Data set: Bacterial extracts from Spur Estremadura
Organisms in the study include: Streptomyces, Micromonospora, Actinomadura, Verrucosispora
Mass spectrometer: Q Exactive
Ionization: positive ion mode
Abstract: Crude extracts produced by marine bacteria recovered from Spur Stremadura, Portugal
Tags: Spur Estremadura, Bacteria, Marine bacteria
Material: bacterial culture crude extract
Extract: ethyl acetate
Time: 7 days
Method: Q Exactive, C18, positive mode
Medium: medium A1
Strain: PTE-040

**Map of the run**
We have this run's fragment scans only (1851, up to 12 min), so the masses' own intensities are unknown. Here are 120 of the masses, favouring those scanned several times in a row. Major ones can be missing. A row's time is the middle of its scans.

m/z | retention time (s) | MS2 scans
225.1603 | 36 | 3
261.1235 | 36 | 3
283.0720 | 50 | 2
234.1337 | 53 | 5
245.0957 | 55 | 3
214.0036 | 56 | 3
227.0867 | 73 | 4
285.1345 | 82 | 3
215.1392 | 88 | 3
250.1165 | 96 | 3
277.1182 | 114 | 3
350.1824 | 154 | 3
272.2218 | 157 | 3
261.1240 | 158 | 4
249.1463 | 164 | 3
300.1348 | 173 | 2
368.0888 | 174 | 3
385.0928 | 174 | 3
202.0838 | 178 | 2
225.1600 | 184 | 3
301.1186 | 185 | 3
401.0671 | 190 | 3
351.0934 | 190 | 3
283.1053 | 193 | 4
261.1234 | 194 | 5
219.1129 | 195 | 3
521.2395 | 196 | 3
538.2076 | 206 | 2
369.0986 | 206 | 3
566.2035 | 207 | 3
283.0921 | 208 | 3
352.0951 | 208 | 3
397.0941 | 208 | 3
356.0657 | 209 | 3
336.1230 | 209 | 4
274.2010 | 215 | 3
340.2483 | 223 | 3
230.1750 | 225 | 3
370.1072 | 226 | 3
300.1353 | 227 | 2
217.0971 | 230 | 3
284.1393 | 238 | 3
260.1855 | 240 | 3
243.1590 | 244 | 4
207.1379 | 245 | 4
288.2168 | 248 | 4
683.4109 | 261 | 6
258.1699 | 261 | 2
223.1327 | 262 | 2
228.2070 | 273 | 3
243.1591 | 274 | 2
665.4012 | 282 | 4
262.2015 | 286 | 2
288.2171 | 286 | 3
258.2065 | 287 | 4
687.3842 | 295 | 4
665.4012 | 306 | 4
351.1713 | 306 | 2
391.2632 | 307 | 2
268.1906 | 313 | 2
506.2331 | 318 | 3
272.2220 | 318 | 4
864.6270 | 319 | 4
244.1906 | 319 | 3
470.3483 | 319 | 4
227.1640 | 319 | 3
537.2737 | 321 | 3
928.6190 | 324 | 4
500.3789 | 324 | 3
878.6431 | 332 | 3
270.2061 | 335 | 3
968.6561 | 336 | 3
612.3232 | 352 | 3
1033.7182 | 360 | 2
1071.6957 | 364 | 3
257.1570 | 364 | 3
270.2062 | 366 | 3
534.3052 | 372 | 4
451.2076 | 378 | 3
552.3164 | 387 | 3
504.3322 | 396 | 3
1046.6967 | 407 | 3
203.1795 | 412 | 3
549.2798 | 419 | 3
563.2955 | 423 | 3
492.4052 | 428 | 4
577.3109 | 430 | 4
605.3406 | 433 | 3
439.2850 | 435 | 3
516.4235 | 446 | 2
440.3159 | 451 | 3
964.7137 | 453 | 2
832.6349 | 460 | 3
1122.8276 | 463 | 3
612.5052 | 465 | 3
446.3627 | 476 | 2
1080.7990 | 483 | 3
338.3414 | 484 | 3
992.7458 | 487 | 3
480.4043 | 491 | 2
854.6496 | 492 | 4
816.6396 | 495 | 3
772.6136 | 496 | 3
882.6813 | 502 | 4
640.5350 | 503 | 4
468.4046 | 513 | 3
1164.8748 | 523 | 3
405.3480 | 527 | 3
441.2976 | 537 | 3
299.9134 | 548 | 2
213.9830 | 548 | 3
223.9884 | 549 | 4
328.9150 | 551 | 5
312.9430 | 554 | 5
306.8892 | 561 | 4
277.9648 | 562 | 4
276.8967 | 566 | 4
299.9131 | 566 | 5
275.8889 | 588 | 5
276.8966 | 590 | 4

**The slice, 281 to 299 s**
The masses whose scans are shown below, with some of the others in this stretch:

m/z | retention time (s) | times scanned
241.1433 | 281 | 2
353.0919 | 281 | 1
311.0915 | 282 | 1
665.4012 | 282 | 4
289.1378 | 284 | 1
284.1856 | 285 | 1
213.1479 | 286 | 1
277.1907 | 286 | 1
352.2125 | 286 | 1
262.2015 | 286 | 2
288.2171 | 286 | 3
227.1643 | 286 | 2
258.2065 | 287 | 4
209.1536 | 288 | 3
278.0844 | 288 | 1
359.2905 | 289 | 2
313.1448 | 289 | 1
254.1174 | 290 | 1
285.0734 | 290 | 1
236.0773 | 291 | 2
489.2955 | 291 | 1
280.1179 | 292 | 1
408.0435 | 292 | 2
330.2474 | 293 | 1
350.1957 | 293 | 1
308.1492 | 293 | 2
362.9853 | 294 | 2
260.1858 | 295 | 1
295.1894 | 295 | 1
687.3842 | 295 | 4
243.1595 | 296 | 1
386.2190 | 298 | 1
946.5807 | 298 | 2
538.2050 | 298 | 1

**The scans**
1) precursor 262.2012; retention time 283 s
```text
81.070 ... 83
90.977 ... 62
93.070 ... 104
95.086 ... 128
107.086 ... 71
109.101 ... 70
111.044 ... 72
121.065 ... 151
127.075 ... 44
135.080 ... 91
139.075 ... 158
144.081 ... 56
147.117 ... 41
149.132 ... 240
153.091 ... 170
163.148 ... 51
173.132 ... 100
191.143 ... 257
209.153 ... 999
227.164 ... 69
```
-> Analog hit: FA 13:1;O2 methyl ester | [M+NH4]+ | delta -14.0157 | -CH2. That gives C13H24O4 ([M+NH4]+). Likely change: one CH2 fewer (demethylated form or lower homolog). The link is tentative.
Peak formulas, by exact mass: m/z 227.164 C13H23O3+ (loss of H2O + NH3); m/z 209.153 C13H21O2+ (loss of 2 H2O + NH3); m/z 191.143 C13H19O+; m/z 173.132 C13H17+; m/z 163.148 C12H19+; m/z 149.132 C11H17+; m/z 147.117 C11H15+; m/z 139.075 C8H11O2+; m/z 135.080 C9H11O+; m/z 127.075 C7H11O2+; m/z 121.065 C8H9O+; m/z 111.044 C6H7O2+; m/z 109.101 C8H13+; m/z 107.086 C8H11+; m/z 95.086 C7H11+; m/z 93.070 C7H9+; m/z 81.070 C6H9+

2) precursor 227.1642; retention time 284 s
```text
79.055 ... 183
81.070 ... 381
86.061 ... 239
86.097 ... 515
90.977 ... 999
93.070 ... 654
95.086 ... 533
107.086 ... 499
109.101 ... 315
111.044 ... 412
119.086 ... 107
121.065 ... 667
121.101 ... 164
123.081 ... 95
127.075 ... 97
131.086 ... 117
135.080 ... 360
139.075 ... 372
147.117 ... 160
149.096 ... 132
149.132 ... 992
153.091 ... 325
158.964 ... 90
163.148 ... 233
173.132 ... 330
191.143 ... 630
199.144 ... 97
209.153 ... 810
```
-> Comes out with scan 1, and the two masses fit one molecule, C13H24O4, as [M+NH4]+ there and [M+H-H2O]+ here. Going by this scan only: Neutral losses: H2O to 209.153, 2 H2O to 191.143, 3 H2O to 173.132, CH2O2 + H2O to 163.148. By mass alone: 163.148 C12H19+, 149.132 C11H17+, 127.075 C7H11O2+, 123.081 C8H11O+, 121.101 C9H13+, 111.044 C6H7O2+, 109.101 C8H13+, 107.086 C8H11+, 95.086 C7H11+, 93.070 C7H9+, 81.070 C6H9+, 79.055 C6H7+. No formula scored well. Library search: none.

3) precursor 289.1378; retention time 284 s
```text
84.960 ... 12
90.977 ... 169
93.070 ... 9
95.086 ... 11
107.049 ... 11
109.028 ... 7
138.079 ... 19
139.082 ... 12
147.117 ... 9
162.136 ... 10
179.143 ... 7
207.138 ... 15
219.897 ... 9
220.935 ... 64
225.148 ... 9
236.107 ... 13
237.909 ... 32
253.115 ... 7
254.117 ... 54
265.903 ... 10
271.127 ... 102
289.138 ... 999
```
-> Elutes with scan 1, and the two masses fit one molecule, C13H24O4, as [M+NH4]+ there and [M+2Na-H]+ here. Going by this scan only: Neutral losses: H2O to 271.127. By mass alone: 147.117 C11H15+, 107.049 C7H7O+, 95.086 C7H11+, 93.070 C7H9+. No formula scored well. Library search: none.

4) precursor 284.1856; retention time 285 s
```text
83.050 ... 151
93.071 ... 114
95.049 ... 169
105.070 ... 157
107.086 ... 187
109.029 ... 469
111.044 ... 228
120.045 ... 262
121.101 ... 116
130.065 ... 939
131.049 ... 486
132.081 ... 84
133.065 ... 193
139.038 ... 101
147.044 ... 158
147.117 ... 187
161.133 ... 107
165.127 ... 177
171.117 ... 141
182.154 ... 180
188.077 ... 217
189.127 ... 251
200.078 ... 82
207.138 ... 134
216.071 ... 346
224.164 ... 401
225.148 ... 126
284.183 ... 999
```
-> Neutral losses: C2H4O2 to 224.164. By mass alone: 165.127 C11H17O+, 161.133 C12H17+, 147.117 C11H15+, 121.101 C9H13+, 111.044 C6H7O2+, 109.029 C6H5O2+, 107.086 C8H11+, 105.070 C8H9+, 95.049 C6H7O+. No formula scored well. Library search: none.

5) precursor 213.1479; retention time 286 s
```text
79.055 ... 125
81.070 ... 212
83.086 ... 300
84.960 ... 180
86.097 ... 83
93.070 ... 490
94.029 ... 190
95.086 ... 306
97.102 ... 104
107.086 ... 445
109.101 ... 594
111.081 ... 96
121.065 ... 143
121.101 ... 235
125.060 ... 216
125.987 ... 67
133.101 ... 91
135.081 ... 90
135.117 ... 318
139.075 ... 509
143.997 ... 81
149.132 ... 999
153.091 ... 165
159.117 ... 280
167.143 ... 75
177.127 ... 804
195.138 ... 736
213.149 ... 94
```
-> Ion formula C12H21O3+; adduct and structure open. (p = 1.00).
Peak formulas, by exact mass: m/z 213.149 C12H21O3+ (precursor); m/z 195.138 C12H19O2+ (loss of H2O); m/z 177.127 C12H17O+ (loss of 2 H2O); m/z 167.143 C11H19O+ (loss of CH2O2); m/z 159.117 C12H15+ (loss of 3 H2O); m/z 153.091 C9H13O2+ (loss of C3H8O); m/z 149.132 C11H17+ (loss of CH2O2 + H2O); m/z 139.075 C8H11O2+ (loss of C4H10O); m/z 135.117 C10H15+ (loss of C2H6O3); m/z 135.081 C9H11O+; m/z 133.101 C10H13+; m/z 125.060 C7H9O2+ (loss of C5H12O); m/z 121.101 C9H13+ (loss of C3H8O3); m/z 111.081 C7H11O+; m/z 109.101 C8H13+; m/z 107.086 C8H11+; m/z 97.102 C7H13+; m/z 95.086 C7H11+; m/z 93.070 C7H9+; m/z 83.086 C6H11+; m/z 81.070 C6H9+; m/z 79.055 C6H7+

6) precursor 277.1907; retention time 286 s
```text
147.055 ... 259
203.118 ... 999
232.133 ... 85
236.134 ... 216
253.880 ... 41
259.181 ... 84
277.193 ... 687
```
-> C16H25N2O2+; most likely C16H24N2O2 as [M+H]+. No structure assigned. (p = 0.92).
Peak formulas, by exact mass: m/z 277.193 C16H25N2O2+ (precursor); m/z 259.181 C16H23N2O+ (loss of H2O); m/z 232.133 C14H18NO2+ (loss of C2H7N); m/z 203.118 C12H15N2O+ (loss of C4H10O); m/z 147.055 C8H7N2O+
Structure candidates for C16H24N2O2 [M+H]+, most likely first: 14% CCCCN(CCCC)C(=N)c1ccccc1C(=O)O (in silico); 5% CCCCN(C=Nc1ccccc1C(=O)O)CCCC (in silico); 4% 3,3-dibutoxyisoindol-1-amine, CCCCOC1(OCCCC)N=C(N)c2ccccc21; 77% other

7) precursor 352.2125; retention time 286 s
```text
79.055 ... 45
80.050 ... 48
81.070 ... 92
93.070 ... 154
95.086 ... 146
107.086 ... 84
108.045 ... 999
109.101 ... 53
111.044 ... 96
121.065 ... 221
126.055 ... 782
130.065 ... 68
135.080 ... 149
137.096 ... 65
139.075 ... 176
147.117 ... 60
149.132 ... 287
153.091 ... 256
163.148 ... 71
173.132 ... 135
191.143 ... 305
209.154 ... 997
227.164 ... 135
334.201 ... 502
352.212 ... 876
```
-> C19H30NO5+; most likely C19H29NO5 as [M+H]+. No structure assigned. (p = 0.82).
Peak formulas, by exact mass: m/z 352.212 C19H30NO5+ (precursor); m/z 334.201 C19H28NO4+ (loss of H2O); m/z 227.164 C13H23O3+; m/z 209.154 C13H21O2+; m/z 191.143 C13H19O+; m/z 173.132 C13H17+; m/z 163.148 C12H19+; m/z 153.091 C9H13O2+; m/z 149.132 C11H17+; m/z 147.117 C11H15+; m/z 139.075 C8H11O2+; m/z 137.096 C9H13O+; m/z 135.080 C9H11O+; m/z 130.065 C9H8N+; m/z 126.055 C6H8NO2+; m/z 121.065 C8H9O+; m/z 111.044 C6H7O2+; m/z 109.101 C8H13+; m/z 108.045 C6H6NO+; m/z 107.086 C8H11+; m/z 95.086 C7H11+; m/z 93.070 C7H9+; m/z 81.070 C6H9+; m/z 80.050 C5H6N+; m/z 79.055 C6H7+

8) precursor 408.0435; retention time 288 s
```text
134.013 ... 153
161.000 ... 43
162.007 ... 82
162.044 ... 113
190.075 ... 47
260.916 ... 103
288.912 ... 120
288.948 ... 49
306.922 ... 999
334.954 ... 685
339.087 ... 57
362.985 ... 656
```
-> Likely inorganic or metal-containing ion. (p = 0.80)

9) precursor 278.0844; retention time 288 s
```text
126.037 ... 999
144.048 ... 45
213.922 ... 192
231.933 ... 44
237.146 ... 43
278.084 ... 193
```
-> C14H16NO3S+; most likely C14H15NO3S as [M+H]+. No structure assigned. (p = 0.89).
Peak formulas, by exact mass: m/z 278.084 C14H16NO3S+ (precursor); m/z 144.048 C6H10NOS+; m/z 126.037 C6H8NS+
Structure candidates for C14H15NO3S [M+H]+, most likely first: 39% Acaromyester A, Cc1ncsc1CCOC(=O)Cc1ccc(O)cc1; 3% Cc1ncsc1CCOc1ccc2c(c1)OCC2O; 58% other

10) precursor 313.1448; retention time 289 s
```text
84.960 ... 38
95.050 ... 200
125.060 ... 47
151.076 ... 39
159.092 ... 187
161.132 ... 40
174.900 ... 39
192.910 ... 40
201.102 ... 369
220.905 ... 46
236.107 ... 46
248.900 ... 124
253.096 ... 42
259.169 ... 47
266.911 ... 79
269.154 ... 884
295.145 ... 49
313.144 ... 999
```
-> Neutral losses: CO2 to 269.154. By mass alone: 159.092 C10H11N2+, 125.060 C7H9O2+, 95.050 C6H7O+. Commonly read as 159.092 (tryptophan immonium), though other structures fit. No formula scored well. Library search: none.

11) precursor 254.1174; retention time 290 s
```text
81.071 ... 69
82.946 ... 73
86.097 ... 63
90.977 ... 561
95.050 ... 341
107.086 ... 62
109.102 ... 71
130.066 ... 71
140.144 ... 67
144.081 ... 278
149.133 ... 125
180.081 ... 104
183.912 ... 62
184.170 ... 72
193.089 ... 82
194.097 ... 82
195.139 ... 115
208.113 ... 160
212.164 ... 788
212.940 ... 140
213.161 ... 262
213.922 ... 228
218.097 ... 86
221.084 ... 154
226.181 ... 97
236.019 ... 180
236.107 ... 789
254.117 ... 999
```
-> Ion formula C16H16NO2+; adduct and structure open.

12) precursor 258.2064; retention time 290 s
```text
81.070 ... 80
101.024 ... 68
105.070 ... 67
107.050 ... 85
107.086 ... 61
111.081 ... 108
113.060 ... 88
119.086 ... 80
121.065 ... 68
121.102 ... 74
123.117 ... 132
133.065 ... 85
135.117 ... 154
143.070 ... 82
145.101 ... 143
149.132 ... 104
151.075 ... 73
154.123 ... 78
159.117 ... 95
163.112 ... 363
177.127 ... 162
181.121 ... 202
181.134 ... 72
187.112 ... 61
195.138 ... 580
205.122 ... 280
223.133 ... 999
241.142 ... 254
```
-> Ion formula C14H28NO3+; adduct and structure open. (p = 0.92).
Peak formulas, by exact mass: m/z 195.138 C12H19O2+; m/z 177.127 C12H17O+; m/z 163.112 C11H15O+; m/z 159.117 C12H15+; m/z 154.123 C9H16NO+; m/z 149.132 C11H17+; m/z 145.101 C11H13+; m/z 143.070 C7H11O3+; m/z 135.117 C10H15+; m/z 133.065 C9H9O+; m/z 123.117 C9H15+; m/z 121.102 C9H13+; m/z 121.065 C8H9O+; m/z 119.086 C9H11+; m/z 113.060 C6H9O2+; m/z 111.081 C7H11O+; m/z 107.086 C8H11+; m/z 107.050 C7H7O+; m/z 105.070 C8H9+; m/z 101.024 C4H5O3+; m/z 81.070 C6H9+

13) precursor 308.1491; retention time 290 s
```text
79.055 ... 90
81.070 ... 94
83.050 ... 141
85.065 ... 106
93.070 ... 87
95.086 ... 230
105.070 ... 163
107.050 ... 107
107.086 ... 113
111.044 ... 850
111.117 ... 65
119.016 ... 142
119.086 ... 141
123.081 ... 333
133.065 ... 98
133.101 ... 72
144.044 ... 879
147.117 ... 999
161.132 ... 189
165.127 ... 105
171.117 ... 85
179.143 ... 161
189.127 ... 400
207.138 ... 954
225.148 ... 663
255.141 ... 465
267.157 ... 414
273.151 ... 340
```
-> Tentative composition C16H22NO5+. (p = 0.79).
Peak formulas, by exact mass: m/z 225.148 C13H21O3+ (loss of C3HNO2); m/z 207.138 C13H19O2+; m/z 189.127 C13H17O+; m/z 179.143 C12H19O+; m/z 171.117 C13H15+; m/z 165.127 C11H17O+; m/z 161.132 C12H17+; m/z 147.117 C11H15+; m/z 144.044 C9H6NO+; m/z 133.101 C10H13+; m/z 133.065 C9H9O+; m/z 123.081 C8H11O+; m/z 119.086 C9H11+; m/z 111.117 C8H15+; m/z 111.044 C6H7O2+; m/z 107.086 C8H11+; m/z 107.050 C7H7O+; m/z 105.070 C8H9+; m/z 95.086 C7H11+; m/z 93.070 C7H9+; m/z 85.065 C5H9O+; m/z 83.050 C5H7O+; m/z 81.070 C6H9+; m/z 79.055 C6H7+

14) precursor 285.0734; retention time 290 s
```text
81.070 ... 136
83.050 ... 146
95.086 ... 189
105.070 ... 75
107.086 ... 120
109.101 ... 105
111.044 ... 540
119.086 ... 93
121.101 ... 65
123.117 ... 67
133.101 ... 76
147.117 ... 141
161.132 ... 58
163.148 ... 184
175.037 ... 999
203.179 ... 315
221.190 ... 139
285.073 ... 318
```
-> Tentative composition C14H14NaO5+. (p = 0.51).
Peak formulas, by exact mass: m/z 285.073 C14H14NaO5+ (precursor); m/z 175.037 C8H8NaO3+; m/z 133.101 C10H13+; m/z 119.086 C9H11+; m/z 111.044 C6H7O2+; m/z 107.086 C8H11+; m/z 105.070 C8H9+; m/z 95.086 C7H11+; m/z 83.050 C5H7O+; m/z 81.070 C6H9+

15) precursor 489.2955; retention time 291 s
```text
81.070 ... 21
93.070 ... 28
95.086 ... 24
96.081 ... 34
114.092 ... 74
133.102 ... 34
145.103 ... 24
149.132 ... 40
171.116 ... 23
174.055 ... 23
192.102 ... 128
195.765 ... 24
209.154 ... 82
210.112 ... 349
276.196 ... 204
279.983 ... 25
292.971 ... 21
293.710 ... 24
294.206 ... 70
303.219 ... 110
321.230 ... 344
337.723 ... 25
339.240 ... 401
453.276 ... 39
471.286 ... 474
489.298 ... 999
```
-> Tentative composition C27H41N2O6+. (p = 0.87).
Peak formulas, by exact mass: m/z 489.298 C27H41N2O6+ (precursor); m/z 471.286 C27H39N2O5+ (loss of H2O); m/z 453.276 C27H37N2O4+ (loss of 2 H2O); m/z 339.240 C19H33NO4+•; m/z 321.230 C19H31NO3+•; m/z 303.219 C19H29NO2+•; m/z 294.206 C17H28NO3+; m/z 276.196 C17H26NO2+; m/z 210.112 C11H16NO3+; m/z 209.154 C13H21O2+; m/z 192.102 C11H14NO2+; m/z 174.055 C10H8NO2+; m/z 171.116 C13H15+; m/z 149.132 C11H17+; m/z 133.102 C10H13+; m/z 114.092 C6H12NO+; m/z 96.081 C6H10N+; m/z 95.086 C7H11+; m/z 93.070 C7H9+; m/z 81.070 C6H9+

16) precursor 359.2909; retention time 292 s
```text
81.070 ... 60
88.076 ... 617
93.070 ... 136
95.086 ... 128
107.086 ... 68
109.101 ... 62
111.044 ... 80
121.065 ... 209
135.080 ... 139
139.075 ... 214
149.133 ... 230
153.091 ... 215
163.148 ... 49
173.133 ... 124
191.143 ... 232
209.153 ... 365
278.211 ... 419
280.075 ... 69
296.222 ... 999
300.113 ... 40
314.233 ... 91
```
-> C19H39N2O4+; most likely C19H38N2O4 as [M+H]+. No structure assigned. A better scan would help confirm this. (p = 0.72).
Peak formulas, by exact mass: m/z 314.233 C17H32NO4+ (loss of C2H7N); m/z 296.222 C17H30NO3+; m/z 278.211 C17H28NO2+; m/z 191.143 C13H19O+; m/z 173.133 C13H17+; m/z 163.148 C12H19+; m/z 153.091 C9H13O2+; m/z 149.133 C11H17+; m/z 139.075 C8H11O2+; m/z 135.080 C9H11O+; m/z 121.065 C8H9O+; m/z 111.044 C6H7O2+; m/z 109.101 C8H13+; m/z 107.086 C8H11+; m/z 95.086 C7H11+; m/z 93.070 C7H9+; m/z 88.076 C4H10NO+; m/z 81.070 C6H9+

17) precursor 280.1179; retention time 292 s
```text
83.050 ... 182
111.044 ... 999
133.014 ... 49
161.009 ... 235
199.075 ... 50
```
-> Tentative composition C14H18NO5+. (p = 0.87).
Peak formulas, by exact mass: m/z 199.075 C13H11O2+; m/z 133.014 C4H5O5+; m/z 111.044 C6H7O2+; m/z 83.050 C5H7O+

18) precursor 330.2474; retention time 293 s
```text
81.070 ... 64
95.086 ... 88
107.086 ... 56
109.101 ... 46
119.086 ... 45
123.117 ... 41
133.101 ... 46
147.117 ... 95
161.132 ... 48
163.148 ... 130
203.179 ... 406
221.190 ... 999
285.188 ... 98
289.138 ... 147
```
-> By mass alone: 107.086 C8H11+, 95.086 C7H11+, 81.070 C6H9+. No formula scored well. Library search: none.

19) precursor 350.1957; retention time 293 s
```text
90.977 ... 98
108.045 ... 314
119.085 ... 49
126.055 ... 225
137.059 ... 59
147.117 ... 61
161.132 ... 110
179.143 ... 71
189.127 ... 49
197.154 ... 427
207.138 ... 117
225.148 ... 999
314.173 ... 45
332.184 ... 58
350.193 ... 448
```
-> Tentative composition C19H28NO5+. (p = 0.58).
Peak formulas, by exact mass: m/z 350.193 C19H28NO5+ (precursor); m/z 225.148 C13H21O3+; m/z 207.138 C13H19O2+; m/z 197.154 C12H21O2+; m/z 189.127 C13H17O+; m/z 179.143 C12H19O+; m/z 161.132 C12H17+; m/z 147.117 C11H15+; m/z 137.059 C8H9O2+; m/z 126.055 C6H8NO2+; m/z 119.085 C9H11+; m/z 108.045 C6H6NO+

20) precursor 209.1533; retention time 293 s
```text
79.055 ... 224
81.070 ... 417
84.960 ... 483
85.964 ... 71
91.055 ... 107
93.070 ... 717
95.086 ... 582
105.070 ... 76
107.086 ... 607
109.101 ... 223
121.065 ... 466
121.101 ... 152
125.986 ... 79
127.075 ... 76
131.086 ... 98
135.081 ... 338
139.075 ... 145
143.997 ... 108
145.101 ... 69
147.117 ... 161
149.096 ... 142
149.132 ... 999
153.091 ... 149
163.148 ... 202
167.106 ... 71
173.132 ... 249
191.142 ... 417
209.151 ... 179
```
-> Ion formula C13H21O2+; adduct and structure open. (p = 1.00).
Peak formulas, by exact mass: m/z 209.151 C13H21O2+ (precursor); m/z 191.142 C13H19O+ (loss of H2O); m/z 173.132 C13H17+ (loss of 2 H2O); m/z 167.106 C10H15O2+ (loss of C3H6); m/z 163.148 C12H19+ (loss of CH2O2); m/z 153.091 C9H13O2+ (loss of C4H8); m/z 149.132 C11H17+ (loss of C2H4O2); m/z 149.096 C10H13O+ (loss of C3H8O); m/z 147.117 C11H15+ (loss of C2H6O2); m/z 145.101 C11H13+; m/z 139.075 C8H11O2+ (loss of C5H10); m/z 135.081 C9H11O+ (loss of C4H10O); m/z 131.086 C10H11+; m/z 127.075 C7H11O2+ (loss of C6H10); m/z 121.101 C9H13+ (loss of C4H8O2); m/z 121.065 C8H9O+ (loss of C5H12O); m/z 109.101 C8H13+; m/z 107.086 C8H11+; m/z 105.070 C8H9+; m/z 95.086 C7H11+; m/z 93.070 C7H9+; m/z 91.055 C7H7+; m/z 81.070 C6H9+; m/z 79.055 C6H7+

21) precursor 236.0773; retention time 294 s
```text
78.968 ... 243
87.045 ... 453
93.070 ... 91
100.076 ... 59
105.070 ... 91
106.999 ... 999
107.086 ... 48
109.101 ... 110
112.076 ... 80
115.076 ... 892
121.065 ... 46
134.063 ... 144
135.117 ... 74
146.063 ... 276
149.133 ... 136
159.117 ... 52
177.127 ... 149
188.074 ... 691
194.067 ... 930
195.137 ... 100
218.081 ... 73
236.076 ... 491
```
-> C9H18NO2S2+; most likely C9H17NO2S2 as [M+H]+. No structure assigned. (p = 0.91).
Peak formulas, by exact mass: m/z 236.076 C9H18NO2S2+ (precursor); m/z 194.067 C7H16NOS2+ (loss of C2H2O); m/z 188.074 C8H14NO2S+ (loss of CH4S); m/z 146.063 C6H12NOS+ (loss of C3H6OS); m/z 134.063 C5H12NOS+; m/z 121.065 C8H9O+; m/z 115.076 C6H11O2+; m/z 112.076 C6H10NO+; m/z 109.101 C8H13+; m/z 107.086 C8H11+; m/z 106.999 C3H7S2+; m/z 105.070 C8H9+; m/z 100.076 C5H10NO+; m/z 93.070 C7H9+; m/z 87.045 C4H7O2+; m/z 78.968 CH3S2+

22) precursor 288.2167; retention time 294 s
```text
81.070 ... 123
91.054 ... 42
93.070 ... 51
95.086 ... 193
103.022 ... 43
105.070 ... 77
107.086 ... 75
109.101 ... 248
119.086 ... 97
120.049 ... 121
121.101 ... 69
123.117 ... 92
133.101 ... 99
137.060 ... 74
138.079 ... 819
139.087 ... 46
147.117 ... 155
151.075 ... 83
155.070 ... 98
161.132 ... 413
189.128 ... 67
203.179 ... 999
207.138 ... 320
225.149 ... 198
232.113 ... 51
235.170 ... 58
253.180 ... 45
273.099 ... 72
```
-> Tentative composition C15H30NO4+. A better scan would help confirm this.

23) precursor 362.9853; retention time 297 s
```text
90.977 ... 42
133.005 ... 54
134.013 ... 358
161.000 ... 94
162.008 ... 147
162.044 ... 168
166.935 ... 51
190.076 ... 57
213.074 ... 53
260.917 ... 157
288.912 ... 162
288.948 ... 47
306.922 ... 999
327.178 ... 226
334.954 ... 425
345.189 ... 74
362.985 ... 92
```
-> Neutral losses: C2H4 to 334.954, C4H8 to 306.922. Candidate ion formulas, none certain: C11H13BrClN4O3+, score 0.27. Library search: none.

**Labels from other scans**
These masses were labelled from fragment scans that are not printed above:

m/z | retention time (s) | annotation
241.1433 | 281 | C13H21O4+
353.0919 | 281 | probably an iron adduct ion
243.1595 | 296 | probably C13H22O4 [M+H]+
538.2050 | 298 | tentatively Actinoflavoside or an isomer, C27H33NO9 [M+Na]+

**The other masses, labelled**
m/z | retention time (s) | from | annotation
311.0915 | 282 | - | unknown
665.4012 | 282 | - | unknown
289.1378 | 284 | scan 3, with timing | probably [M+2Na-H]+ of the molecule that gives 262.2015 (C13H24O4)
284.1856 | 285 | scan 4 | unknown
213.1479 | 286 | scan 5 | C12H21O3+
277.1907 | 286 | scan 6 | probably C16H24N2O2 [M+H]+
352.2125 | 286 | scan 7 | probably C19H29NO5 [M+H]+
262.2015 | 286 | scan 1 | probably C13H24O4 [M+NH4]+
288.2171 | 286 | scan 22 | tentatively C15H30NO4+
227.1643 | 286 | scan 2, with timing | probably [M+H-H2O]+ of the molecule that gives 262.2015 (C13H24O4)
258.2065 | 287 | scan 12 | C14H28NO3+
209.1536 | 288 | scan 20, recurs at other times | C13H21O2+ (perhaps background, or a peak's tail)
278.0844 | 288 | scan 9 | probably C14H15NO3S [M+H]+
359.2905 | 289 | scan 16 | probably C19H38N2O4 [M+H]+
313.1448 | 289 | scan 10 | unknown
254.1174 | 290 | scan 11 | probably C16H16NO2+
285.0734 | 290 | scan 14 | tentatively C14H14NaO5+
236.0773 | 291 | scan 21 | probably C9H17NO2S2 [M+H]+
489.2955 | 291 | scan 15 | tentatively C27H41N2O6+
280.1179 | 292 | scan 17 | tentatively C14H18NO5+
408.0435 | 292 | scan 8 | probably an inorganic or metal-containing ion
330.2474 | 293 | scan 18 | unknown
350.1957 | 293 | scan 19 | tentatively C19H28NO5+
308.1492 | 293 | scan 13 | tentatively C16H22NO5+
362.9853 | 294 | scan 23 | unknown
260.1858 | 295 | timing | probably [M+NH4]+ of the molecule that gives 243.1595 (C13H22O4)
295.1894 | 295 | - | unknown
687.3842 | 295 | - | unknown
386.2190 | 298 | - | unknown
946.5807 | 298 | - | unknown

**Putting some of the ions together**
- At 286 s, 3 masses probably come from one molecule, C13H24O4: 262.2015 [M+NH4]+, 227.1643 [M+H-H2O]+ and 289.1378 [M+2Na-H]+.
- At 296 s, 2 masses probably come from one molecule, C13H22O4: 243.1595 [M+H]+ and 260.1858 [M+NH4]+.